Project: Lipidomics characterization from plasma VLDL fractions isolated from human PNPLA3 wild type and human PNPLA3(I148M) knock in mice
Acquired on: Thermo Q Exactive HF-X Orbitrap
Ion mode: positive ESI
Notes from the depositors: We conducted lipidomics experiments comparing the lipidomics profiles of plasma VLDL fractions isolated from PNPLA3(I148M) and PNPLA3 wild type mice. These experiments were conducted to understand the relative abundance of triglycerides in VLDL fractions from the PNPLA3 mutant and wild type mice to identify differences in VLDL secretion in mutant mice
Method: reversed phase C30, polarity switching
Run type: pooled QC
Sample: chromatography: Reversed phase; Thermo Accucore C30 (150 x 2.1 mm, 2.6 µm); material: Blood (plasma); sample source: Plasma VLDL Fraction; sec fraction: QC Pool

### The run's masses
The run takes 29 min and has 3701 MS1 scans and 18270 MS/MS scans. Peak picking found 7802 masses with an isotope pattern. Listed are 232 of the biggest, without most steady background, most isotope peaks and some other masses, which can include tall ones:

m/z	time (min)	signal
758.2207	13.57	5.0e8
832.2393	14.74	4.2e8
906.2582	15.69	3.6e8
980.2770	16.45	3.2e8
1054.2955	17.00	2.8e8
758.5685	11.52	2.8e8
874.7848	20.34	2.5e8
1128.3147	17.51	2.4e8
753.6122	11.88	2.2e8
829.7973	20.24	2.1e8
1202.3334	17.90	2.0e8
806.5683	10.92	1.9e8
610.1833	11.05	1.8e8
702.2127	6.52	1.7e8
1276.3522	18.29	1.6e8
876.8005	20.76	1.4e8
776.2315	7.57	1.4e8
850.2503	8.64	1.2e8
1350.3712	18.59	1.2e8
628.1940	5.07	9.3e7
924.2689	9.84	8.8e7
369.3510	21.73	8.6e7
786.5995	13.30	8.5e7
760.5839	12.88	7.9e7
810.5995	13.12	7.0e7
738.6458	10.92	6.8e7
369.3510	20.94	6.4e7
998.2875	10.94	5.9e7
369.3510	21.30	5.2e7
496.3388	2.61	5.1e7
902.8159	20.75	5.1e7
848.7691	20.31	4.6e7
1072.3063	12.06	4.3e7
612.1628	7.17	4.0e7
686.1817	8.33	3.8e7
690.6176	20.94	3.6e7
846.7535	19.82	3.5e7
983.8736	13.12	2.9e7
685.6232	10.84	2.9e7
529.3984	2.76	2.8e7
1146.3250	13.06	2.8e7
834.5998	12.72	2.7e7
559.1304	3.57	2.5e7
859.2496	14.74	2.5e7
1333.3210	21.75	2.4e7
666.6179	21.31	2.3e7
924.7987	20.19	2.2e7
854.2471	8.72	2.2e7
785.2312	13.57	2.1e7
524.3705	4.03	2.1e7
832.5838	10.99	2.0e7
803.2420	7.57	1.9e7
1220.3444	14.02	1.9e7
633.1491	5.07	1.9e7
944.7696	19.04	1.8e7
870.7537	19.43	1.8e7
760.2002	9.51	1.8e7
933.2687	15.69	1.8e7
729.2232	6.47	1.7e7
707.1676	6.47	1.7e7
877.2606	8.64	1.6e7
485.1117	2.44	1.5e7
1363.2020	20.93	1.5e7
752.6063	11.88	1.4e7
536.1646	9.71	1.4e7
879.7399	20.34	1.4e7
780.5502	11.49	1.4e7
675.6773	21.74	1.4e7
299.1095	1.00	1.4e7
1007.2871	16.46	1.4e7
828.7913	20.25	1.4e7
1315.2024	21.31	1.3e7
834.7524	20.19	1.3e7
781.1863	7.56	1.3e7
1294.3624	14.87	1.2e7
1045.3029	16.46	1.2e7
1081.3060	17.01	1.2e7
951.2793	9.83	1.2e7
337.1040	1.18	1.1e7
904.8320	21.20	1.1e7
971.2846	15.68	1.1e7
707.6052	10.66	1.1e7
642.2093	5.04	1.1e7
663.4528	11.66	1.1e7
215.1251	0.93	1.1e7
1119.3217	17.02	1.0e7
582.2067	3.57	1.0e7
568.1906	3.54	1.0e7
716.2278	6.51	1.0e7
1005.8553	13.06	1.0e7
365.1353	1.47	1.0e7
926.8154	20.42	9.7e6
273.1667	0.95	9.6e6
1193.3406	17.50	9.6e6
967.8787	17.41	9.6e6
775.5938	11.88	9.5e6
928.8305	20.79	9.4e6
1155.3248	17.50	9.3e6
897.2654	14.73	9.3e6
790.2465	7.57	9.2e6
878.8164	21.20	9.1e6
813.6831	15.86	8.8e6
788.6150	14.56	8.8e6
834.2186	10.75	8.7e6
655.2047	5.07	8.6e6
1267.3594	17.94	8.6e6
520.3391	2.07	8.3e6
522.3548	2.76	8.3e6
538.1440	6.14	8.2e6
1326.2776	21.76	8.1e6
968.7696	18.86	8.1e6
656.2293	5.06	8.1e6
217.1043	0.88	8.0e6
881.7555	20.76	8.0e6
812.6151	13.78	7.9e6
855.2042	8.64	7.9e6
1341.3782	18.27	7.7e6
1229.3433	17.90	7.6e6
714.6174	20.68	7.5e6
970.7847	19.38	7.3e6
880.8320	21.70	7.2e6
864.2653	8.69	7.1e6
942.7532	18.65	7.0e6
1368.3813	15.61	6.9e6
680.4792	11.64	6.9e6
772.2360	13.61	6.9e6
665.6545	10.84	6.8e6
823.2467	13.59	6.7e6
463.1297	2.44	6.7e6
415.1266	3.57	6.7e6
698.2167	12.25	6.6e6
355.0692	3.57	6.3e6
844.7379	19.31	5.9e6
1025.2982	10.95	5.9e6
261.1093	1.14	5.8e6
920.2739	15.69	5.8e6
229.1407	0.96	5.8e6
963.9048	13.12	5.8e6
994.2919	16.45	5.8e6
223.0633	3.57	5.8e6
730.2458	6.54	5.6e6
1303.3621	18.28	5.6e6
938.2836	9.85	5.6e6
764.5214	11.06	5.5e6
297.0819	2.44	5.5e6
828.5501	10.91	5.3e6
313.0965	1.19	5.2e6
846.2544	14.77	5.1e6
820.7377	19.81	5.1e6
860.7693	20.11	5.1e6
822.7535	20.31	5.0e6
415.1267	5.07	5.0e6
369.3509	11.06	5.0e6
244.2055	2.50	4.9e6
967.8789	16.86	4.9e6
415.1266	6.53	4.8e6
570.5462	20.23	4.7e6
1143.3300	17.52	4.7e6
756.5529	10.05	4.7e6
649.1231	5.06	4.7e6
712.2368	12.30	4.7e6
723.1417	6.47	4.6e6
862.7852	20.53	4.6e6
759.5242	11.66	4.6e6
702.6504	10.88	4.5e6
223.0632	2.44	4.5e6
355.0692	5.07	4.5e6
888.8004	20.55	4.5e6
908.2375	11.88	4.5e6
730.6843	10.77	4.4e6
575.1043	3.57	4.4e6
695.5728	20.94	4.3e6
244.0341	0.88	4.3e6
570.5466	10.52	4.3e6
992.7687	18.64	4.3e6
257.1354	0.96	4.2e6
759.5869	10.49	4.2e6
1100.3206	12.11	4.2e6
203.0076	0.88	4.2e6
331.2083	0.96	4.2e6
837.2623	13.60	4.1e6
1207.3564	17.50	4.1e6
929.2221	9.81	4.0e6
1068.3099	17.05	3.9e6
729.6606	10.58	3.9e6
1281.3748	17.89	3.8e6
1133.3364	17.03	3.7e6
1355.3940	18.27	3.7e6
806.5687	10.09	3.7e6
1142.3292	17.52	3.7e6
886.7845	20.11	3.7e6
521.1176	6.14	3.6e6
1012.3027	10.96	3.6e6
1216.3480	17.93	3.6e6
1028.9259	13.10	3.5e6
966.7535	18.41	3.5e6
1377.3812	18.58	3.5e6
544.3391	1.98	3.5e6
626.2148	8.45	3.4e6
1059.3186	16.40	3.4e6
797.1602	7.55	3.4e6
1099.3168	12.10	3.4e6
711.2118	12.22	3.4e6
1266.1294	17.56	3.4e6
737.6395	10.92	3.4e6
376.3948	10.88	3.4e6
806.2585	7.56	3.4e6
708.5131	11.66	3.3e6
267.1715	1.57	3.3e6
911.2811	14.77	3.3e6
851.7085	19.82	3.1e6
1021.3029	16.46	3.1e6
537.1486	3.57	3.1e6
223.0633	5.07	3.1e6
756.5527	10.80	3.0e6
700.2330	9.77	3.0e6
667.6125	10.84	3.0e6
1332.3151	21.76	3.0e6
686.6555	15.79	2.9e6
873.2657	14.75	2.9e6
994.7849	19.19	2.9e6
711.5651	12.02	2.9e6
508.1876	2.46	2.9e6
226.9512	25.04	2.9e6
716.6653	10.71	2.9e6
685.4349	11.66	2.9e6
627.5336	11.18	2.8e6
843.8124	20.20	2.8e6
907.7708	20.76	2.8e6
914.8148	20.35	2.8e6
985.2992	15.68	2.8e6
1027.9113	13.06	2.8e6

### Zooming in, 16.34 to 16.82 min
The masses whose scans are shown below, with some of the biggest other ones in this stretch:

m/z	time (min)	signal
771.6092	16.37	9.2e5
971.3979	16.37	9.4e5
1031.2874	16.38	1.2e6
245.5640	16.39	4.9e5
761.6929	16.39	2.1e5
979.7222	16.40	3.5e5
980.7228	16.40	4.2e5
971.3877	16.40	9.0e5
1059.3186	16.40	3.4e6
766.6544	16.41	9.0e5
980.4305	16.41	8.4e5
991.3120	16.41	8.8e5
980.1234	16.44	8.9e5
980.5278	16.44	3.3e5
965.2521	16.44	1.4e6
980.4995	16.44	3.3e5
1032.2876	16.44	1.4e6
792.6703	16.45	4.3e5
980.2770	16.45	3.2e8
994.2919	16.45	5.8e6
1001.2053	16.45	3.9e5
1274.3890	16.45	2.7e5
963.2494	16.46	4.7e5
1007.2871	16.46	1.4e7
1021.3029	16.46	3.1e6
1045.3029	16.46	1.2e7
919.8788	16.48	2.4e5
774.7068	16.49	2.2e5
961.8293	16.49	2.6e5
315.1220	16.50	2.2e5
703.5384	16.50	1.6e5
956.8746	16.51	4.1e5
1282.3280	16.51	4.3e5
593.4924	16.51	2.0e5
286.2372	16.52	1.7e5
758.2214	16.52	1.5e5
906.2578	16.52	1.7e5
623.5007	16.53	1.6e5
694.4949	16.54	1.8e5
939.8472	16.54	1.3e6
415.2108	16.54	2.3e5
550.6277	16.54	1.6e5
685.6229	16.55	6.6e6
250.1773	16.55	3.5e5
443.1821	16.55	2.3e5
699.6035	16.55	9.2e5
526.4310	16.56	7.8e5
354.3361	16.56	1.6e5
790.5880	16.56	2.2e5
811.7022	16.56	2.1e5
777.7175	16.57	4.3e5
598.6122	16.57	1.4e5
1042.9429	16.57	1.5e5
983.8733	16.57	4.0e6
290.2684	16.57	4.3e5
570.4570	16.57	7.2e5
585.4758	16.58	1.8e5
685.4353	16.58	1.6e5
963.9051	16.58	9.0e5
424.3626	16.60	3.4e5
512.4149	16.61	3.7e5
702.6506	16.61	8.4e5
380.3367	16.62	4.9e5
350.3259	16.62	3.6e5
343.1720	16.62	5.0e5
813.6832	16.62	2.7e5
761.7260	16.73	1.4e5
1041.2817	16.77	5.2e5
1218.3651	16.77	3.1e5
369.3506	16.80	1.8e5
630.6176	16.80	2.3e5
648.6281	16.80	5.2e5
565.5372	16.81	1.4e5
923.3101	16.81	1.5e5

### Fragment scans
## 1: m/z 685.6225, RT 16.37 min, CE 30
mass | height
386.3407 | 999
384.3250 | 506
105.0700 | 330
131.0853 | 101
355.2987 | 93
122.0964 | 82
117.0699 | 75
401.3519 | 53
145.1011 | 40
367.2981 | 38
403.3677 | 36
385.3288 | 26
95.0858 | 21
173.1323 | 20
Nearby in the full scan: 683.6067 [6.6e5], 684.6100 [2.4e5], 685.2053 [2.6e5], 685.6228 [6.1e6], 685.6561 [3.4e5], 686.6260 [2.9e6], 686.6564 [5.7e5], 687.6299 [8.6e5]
Tentative composition C44H81N2O3+.

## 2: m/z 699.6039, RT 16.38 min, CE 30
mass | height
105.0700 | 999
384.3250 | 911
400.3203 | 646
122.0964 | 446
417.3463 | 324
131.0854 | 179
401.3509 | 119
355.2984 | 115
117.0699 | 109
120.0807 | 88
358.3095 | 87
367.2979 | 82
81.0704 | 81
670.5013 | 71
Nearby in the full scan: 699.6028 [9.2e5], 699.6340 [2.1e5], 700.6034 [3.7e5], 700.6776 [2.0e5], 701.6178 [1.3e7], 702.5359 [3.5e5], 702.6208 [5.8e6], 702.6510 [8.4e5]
Tentative composition C44H79N2O4+.
Annotated peaks:
  400.3203 C26H42NO2+
  131.0854 C10H11+
  122.0964 C8H12N+
  120.0807 C8H10N+
  117.0699 C9H9+
  105.0700 C8H9+
  81.0704 C6H9+
Structure candidates for C44H78N2O4 [M+H]+, most likely first:
  CCCCCCC(O)CC=CCCCCCCCC(=O)NCc1cccc(CNC(=O)CCCCCCCCCCC(O)CCCCCC)c1 (in silico) 0.15
  other 0.85

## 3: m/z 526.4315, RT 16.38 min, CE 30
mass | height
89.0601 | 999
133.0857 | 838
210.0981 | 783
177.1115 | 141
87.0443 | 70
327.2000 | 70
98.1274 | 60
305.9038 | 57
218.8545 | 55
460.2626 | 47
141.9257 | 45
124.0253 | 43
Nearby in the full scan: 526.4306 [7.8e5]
Ion formula C27H60NO8+; adduct and structure open.
Annotated peaks:
  210.0981 C7H16NO6+
  87.0443 C4H7O2+

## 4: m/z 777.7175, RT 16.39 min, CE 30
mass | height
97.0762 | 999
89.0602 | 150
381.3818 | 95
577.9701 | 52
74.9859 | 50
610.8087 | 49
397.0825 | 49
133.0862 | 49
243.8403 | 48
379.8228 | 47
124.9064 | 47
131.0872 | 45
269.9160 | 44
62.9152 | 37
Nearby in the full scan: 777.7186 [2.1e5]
Fragments with one fitting formula: 97.0762 C5H9N2+, 89.0602 C4H9O2+. Possible markers: 89.0602 (polyethylene glycol unit).

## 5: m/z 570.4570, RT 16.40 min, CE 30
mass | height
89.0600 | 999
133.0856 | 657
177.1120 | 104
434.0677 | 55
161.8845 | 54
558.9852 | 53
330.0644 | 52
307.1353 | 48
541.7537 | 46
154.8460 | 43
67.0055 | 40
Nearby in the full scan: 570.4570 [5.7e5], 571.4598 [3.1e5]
Ion C29H64NO9+, likely [M+NH4]+ of C29H60O9; structure open.
Annotated peaks:
  177.1120 C8H17O4+
  133.0856 C6H13O3+
  89.0600 C4H9O2+
Structure candidates for C29H60O9 [M+NH4]+, most likely first:
  CCCCCCCCCCCC(C)OCCOCCOCCOCCOCCOCCOCCOCCO 0.26
  CCCCCCCCCCCCCOCCOCCOCCOCCOCCOCCOCCOCCO 0.14
  CCCCCCCCCCC(CC)OCCOCCOCCOCCOCCOCCOCCOCCO (in silico) 0.04
  CCCCCCC(CCCCCC)OCCOCCOCCOCCOCCOCCOCCOCCO (in silico) 0.03
  other 0.53

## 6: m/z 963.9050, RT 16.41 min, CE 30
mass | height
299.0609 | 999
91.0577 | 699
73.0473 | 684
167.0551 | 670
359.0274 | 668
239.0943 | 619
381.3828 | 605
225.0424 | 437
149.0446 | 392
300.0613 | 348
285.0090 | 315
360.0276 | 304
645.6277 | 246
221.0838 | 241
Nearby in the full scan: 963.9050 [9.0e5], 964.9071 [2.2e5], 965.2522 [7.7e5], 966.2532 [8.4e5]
Fragments with one fitting formula: 149.0446 C5H9O5+.

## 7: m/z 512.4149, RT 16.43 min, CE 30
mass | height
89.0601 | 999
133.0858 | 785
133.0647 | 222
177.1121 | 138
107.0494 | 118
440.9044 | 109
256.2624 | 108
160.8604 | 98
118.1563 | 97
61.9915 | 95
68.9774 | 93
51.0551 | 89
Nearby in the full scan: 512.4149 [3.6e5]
Tentative composition C26H58NO8+. This spectrum alone may not be enough to confirm it.
Annotated peaks:
  177.1121 C8H17O4+
  133.0858 C6H13O3+
  133.0647 C9H9O+
  107.0494 C7H7O+
  89.0601 C4H9O2+
Structure candidates for C26H54O8 [M+NH4]+, most likely first:
  Dodecylheptaglycol, CCCCCCCCCCCCOCCOCCOCCOCCOCCOCCOCCO 0.45
  other 0.55

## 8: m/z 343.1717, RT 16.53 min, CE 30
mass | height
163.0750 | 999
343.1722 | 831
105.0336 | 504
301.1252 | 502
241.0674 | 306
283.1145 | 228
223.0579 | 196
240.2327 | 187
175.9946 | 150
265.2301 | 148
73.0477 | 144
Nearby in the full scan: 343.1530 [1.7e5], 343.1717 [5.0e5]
Losses from the precursor: C3H6 to 301.1252. Candidate ion formulas, none certain: C21H27O2S+ 0.17.

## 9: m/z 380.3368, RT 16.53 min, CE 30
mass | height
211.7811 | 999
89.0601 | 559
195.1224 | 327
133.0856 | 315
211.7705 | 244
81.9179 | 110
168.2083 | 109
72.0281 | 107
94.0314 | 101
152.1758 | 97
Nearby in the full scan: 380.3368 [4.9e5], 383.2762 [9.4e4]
Tentative composition C20H46NO5+. This spectrum alone may not be enough to confirm it. Some main peaks are unassigned, so the spectrum may be mixed.

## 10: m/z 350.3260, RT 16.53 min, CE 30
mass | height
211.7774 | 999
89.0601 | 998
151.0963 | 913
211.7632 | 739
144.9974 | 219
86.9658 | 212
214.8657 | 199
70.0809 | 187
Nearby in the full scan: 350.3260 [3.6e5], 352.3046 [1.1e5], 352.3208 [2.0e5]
Ion C19H44NO4+, likely [M+NH4]+ of C19H40O4; structure open. Some main peaks are unassigned, so the spectrum may be mixed.

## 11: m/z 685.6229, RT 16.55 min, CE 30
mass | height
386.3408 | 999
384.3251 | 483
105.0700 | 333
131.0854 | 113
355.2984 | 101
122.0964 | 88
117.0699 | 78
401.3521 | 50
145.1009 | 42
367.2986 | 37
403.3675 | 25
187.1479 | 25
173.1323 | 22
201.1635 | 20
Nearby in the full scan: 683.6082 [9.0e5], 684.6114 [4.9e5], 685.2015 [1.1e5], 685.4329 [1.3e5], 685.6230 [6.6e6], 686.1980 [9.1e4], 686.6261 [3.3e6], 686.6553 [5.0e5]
Tentative composition C44H81N2O3+.

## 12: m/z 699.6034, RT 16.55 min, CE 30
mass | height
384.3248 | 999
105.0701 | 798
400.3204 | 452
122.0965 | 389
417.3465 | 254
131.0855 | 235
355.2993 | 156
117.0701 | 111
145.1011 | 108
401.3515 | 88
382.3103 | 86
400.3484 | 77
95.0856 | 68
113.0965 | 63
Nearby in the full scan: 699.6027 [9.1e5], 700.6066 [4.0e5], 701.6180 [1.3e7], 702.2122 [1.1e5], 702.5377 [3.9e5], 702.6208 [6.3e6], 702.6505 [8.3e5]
Tentative composition C44H79N2O4+.
Annotated peaks:
  400.3204 C26H42NO2+
  382.3103 C26H40NO+
  355.2993 C25H39O+
  145.1011 C11H13+
  131.0855 C10H11+
  122.0965 C8H12N+
  117.0701 C9H9+
  113.0965 C7H13O+
  105.0701 C8H9+
  95.0856 C7H11+
Structure candidates for C44H78N2O4 [M+H]+, most likely first:
  CCCCCCC(O)CC=CCCCCCCCC(=O)NCc1cccc(CNC(=O)CCCCCCCCCCC(O)CCCCCC)c1 (in silico) 0.15
  other 0.85

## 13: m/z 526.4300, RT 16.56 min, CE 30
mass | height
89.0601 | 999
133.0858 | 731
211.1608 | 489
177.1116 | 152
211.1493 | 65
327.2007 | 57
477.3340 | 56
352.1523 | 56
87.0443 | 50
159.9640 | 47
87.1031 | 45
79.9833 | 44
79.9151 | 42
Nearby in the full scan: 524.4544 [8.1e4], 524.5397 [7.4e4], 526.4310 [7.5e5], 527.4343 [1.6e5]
Ion C27H60NO8+, likely [M+NH4]+ of C27H56O8; structure open.
Annotated peaks:
  327.2007 C14H31O8+
  211.1493 C16H19+
  87.0443 C4H7O2+
Structure candidates for C27H56O8 [M+NH4]+, most likely first:
  CCCCCCCCCCCCCOCCOCCOCCOCCOCCOCCOCCO 0.19
  CCCCCCCCCCCC(C)OCCOCCOCCOCCOCCOCCOCCO (in silico) 0.10
  other 0.71

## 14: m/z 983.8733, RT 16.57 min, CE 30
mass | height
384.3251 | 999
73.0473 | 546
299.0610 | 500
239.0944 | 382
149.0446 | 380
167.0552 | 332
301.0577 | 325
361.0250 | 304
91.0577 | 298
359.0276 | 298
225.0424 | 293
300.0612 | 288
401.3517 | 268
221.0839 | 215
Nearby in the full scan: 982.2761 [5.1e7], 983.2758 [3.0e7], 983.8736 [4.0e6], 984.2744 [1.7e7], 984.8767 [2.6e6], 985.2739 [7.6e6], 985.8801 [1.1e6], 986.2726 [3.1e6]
Fragments with one fitting formula: 149.0446 C5H9O5+. The spectrum may be mixed.

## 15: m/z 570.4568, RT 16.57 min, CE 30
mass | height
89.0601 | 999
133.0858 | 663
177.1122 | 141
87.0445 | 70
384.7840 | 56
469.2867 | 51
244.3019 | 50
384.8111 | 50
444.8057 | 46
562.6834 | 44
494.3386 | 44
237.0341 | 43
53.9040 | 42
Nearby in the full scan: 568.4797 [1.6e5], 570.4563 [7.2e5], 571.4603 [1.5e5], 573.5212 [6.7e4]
Ion C29H64NO9+, likely [M+NH4]+ of C29H60O9; structure open.
Annotated peaks:
  177.1122 C8H17O4+
  133.0858 C6H13O3+
  89.0601 C4H9O2+
  87.0445 C4H7O2+
Structure candidates for C29H60O9 [M+NH4]+, most likely first:
  CCCCCCCCCCCC(C)OCCOCCOCCOCCOCCOCCOCCOCCO 0.26
  CCCCCCCCCCCCCOCCOCCOCCOCCOCCOCCOCCOCCO 0.14
  CCCCCCCCCCC(CC)OCCOCCOCCOCCOCCOCCOCCOCCO (in silico) 0.04
  CCCCCCC(CCCCCC)OCCOCCOCCOCCOCCOCCOCCOCCO (in silico) 0.03
  other 0.53

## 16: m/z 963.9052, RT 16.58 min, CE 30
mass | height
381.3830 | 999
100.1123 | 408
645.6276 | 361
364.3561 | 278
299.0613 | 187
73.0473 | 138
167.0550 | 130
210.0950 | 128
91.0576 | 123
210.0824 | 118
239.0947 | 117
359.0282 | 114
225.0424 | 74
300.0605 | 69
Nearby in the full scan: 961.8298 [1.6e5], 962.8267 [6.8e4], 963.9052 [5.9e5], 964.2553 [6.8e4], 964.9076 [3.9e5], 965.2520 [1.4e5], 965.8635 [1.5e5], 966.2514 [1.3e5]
Likely siloxane background ion.

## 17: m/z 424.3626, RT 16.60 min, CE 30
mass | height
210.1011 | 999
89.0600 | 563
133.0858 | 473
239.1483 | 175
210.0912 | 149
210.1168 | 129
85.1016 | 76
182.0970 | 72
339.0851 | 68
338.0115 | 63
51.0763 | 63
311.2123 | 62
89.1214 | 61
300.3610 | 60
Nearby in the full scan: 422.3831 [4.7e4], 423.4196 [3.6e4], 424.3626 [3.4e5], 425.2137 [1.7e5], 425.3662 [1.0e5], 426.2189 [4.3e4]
Tentative composition C22H50NO6+.

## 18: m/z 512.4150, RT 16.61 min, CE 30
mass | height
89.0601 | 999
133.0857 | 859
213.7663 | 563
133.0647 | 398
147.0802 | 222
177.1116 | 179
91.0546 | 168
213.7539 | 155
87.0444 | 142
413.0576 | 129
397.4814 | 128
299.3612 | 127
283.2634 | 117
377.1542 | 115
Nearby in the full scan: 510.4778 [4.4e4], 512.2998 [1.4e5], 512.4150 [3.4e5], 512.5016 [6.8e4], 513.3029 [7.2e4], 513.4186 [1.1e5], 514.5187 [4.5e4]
Tentative composition C26H58NO8+. This spectrum alone may not be enough to confirm it.
Annotated peaks:
  177.1116 C8H17O4+
  147.0802 C10H11O+
  133.0857 C6H13O3+
  133.0647 C9H9O+
  91.0546 C7H7+
  89.0601 C4H9O2+
  87.0444 C4H7O2+
Structure candidates for C26H54O8 [M+NH4]+, most likely first:
  Dodecylheptaglycol, CCCCCCCCCCCCOCCOCCOCCOCCOCCOCCOCCO 0.45
  other 0.55

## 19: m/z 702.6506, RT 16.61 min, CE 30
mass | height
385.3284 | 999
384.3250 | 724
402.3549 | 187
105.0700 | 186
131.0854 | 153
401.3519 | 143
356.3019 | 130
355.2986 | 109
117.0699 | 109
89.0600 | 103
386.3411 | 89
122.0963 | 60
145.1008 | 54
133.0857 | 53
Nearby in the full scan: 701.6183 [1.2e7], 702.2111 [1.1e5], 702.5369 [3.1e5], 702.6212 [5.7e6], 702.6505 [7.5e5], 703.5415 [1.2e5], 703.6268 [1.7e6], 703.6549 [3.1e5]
Fragments with one fitting formula: 133.0857 C6H13O3+, 131.0854 C10H11+, 122.0963 C8H12N+, 117.0699 C9H9+, 105.0700 C8H9+, 89.0600 C4H9O2+. The spectrum may be mixed.

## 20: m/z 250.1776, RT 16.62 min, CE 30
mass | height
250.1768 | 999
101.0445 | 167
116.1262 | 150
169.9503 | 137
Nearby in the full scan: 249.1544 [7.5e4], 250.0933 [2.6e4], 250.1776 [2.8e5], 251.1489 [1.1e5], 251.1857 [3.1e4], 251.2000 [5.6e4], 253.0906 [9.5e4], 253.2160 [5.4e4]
Ion formula C13H25NNaO2+; adduct and structure open. Another ion of the same compound would help confirm this.

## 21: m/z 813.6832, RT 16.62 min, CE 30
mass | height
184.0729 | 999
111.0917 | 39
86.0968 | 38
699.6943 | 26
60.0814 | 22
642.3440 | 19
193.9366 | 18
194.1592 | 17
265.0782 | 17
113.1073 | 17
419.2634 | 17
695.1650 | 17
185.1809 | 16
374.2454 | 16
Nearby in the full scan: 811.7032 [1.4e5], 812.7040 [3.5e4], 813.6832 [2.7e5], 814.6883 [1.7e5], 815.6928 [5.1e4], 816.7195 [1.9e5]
sphingomyelin; SM 42:2;O2; C47H93N2O6P; [M+H]+.
Annotated peaks:
  184.0729 C5H15NO4P+

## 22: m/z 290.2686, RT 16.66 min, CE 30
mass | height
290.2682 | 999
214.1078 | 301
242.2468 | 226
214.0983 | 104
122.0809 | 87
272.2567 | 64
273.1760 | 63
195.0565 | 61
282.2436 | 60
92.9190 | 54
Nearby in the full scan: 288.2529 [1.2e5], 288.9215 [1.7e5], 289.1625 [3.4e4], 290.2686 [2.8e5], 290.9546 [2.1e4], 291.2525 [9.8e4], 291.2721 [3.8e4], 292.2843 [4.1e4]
Tentative composition C16H36NO3+.

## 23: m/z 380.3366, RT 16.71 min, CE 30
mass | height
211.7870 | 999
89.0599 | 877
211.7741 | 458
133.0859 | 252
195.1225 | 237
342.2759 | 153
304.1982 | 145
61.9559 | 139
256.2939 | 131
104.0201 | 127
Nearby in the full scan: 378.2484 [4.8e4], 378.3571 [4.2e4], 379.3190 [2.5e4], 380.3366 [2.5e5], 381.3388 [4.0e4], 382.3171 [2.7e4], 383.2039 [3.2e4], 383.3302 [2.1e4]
Tentative composition C20H46NO5+. This spectrum alone may not be enough to confirm it. Some main peaks are unassigned, so the spectrum may be mixed.

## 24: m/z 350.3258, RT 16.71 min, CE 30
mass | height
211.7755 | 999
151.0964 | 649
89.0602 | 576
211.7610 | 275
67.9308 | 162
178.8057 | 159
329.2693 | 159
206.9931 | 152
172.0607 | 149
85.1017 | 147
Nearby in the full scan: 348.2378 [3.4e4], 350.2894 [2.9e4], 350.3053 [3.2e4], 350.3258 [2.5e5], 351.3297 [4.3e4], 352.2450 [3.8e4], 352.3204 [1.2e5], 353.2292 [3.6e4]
Ion formula C19H44NO4+; adduct and structure open. This scan alone may not settle the call. Some main peaks are unassigned, so the spectrum may be mixed.

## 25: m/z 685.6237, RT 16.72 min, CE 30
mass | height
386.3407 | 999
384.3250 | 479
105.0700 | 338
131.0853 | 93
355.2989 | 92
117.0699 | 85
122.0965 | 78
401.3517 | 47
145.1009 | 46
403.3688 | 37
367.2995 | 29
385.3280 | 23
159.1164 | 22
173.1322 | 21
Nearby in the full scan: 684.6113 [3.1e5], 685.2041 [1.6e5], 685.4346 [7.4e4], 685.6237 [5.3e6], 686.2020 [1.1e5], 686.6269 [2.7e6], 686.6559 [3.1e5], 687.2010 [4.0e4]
Tentative composition C44H81N2O3+.

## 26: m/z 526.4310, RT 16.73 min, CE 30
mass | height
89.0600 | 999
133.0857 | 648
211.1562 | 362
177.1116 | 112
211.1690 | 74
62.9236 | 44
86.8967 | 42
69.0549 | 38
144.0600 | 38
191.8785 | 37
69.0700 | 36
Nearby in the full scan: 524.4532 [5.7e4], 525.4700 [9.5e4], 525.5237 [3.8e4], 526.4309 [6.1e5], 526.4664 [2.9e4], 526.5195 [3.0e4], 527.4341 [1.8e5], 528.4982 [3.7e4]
Ion formula C27H60NO8+; adduct and structure open. Likely class: Organooxygen compounds.
Annotated peaks:
  211.1690 C13H23O2+

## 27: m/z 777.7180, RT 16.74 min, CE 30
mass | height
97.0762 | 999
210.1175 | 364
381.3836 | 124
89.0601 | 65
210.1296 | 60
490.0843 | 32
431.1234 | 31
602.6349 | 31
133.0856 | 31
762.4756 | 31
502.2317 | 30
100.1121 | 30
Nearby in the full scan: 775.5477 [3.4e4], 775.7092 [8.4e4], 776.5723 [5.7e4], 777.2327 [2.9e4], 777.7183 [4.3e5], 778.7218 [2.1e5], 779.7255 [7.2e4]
Fragments with one fitting formula: 97.0762 C5H9N2+, 89.0601 C4H9O2+.

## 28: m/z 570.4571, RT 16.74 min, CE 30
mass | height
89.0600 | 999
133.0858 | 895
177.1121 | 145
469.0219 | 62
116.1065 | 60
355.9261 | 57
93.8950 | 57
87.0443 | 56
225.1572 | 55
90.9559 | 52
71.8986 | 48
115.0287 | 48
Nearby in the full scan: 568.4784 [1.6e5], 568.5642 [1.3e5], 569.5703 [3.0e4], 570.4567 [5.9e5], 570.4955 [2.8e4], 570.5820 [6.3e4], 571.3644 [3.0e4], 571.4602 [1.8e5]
Ion C29H64NO9+, likely [M+NH4]+ of C29H60O9; structure open.
Annotated peaks:
  177.1121 C8H17O4+
  133.0858 C6H13O3+
  89.0600 C4H9O2+
  87.0443 C4H7O2+
Structure candidates for C29H60O9 [M+NH4]+, most likely first:
  CCCCCCCCCCCC(C)OCCOCCOCCOCCOCCOCCOCCOCCO 0.26
  CCCCCCCCCCCCCOCCOCCOCCOCCOCCOCCOCCOCCO 0.14
  CCCCCCCCCCC(CC)OCCOCCOCCOCCOCCOCCOCCOCCO (in silico) 0.04
  CCCCCCC(CCCCCC)OCCOCCOCCOCCOCCOCCOCCOCCO (in silico) 0.03
  other 0.53

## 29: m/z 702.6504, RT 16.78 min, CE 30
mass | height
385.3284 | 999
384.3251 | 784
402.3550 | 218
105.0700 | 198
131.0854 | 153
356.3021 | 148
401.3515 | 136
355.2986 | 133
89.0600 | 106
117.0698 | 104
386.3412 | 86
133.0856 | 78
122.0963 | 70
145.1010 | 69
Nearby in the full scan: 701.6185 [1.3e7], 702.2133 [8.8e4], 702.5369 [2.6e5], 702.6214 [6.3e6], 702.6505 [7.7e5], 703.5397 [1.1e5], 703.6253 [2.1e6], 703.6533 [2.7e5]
Fragments with one fitting formula: 145.1010 C11H13+, 133.0856 C6H13O3+, 131.0854 C10H11+, 122.0963 C8H12N+, 117.0698 C9H9+, 105.0700 C8H9+, 89.0600 C4H9O2+. The spectrum may be mixed.

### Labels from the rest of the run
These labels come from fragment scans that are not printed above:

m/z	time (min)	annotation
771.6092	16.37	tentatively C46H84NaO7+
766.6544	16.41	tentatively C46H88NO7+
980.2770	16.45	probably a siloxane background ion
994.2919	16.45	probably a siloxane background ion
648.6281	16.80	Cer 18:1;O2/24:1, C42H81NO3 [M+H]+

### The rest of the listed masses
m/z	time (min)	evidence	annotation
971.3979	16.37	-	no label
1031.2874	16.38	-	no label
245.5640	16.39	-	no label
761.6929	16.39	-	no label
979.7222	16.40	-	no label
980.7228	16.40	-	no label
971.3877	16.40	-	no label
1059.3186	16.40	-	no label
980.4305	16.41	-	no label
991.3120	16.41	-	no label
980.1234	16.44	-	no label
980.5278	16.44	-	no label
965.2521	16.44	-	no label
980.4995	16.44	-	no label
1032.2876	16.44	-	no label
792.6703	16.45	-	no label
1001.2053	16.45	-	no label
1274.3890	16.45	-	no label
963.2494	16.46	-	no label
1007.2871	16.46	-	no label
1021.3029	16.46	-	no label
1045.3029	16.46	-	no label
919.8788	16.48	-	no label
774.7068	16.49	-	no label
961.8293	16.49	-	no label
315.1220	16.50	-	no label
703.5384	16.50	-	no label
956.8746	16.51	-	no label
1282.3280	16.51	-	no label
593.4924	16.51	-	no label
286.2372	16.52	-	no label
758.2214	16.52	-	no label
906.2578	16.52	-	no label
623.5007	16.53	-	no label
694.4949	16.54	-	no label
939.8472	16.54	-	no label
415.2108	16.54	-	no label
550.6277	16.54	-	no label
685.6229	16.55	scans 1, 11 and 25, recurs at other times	tentatively C44H81N2O3+ (perhaps background, or a peak's tail)
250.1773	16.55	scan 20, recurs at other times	probably C13H25NNaO2+ (perhaps background, or a peak's tail)
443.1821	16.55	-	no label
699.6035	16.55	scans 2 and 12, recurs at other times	tentatively C44H79N2O4+ (perhaps background, or a peak's tail)
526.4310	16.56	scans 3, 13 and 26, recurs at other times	probably C27H56O8 [M+NH4]+ (perhaps background, or a peak's tail)
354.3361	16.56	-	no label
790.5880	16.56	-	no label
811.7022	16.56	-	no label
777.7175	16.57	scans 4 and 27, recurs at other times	no label (perhaps background, or a peak's tail)
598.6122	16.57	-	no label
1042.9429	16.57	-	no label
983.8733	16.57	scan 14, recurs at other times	no label (perhaps background, or a peak's tail)
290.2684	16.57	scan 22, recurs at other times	tentatively C16H36NO3+ (perhaps background, or a peak's tail)
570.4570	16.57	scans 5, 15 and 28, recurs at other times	probably C29H60O9 [M+NH4]+ (perhaps background, or a peak's tail)
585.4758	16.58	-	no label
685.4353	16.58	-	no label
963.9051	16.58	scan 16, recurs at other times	probably a siloxane background ion (perhaps background, or a peak's tail)
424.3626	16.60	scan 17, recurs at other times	tentatively C22H50NO6+ (perhaps background, or a peak's tail)
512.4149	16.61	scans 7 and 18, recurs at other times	tentatively C26H58NO8+ (perhaps background, or a peak's tail)
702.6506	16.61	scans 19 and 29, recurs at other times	no label (perhaps background, or a peak's tail)
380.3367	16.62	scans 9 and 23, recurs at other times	tentatively C20H46NO5+ (the spectrum may be mixed) (perhaps background, or a peak's tail)
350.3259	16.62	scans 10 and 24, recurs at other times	probably C19H40O4 [M+NH4]+ (the spectrum may be mixed) (perhaps background, or a peak's tail)
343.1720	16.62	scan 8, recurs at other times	no label (perhaps background, or a peak's tail)
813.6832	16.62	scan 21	SM 42:2;O2, C47H93N2O6P [M+H]+
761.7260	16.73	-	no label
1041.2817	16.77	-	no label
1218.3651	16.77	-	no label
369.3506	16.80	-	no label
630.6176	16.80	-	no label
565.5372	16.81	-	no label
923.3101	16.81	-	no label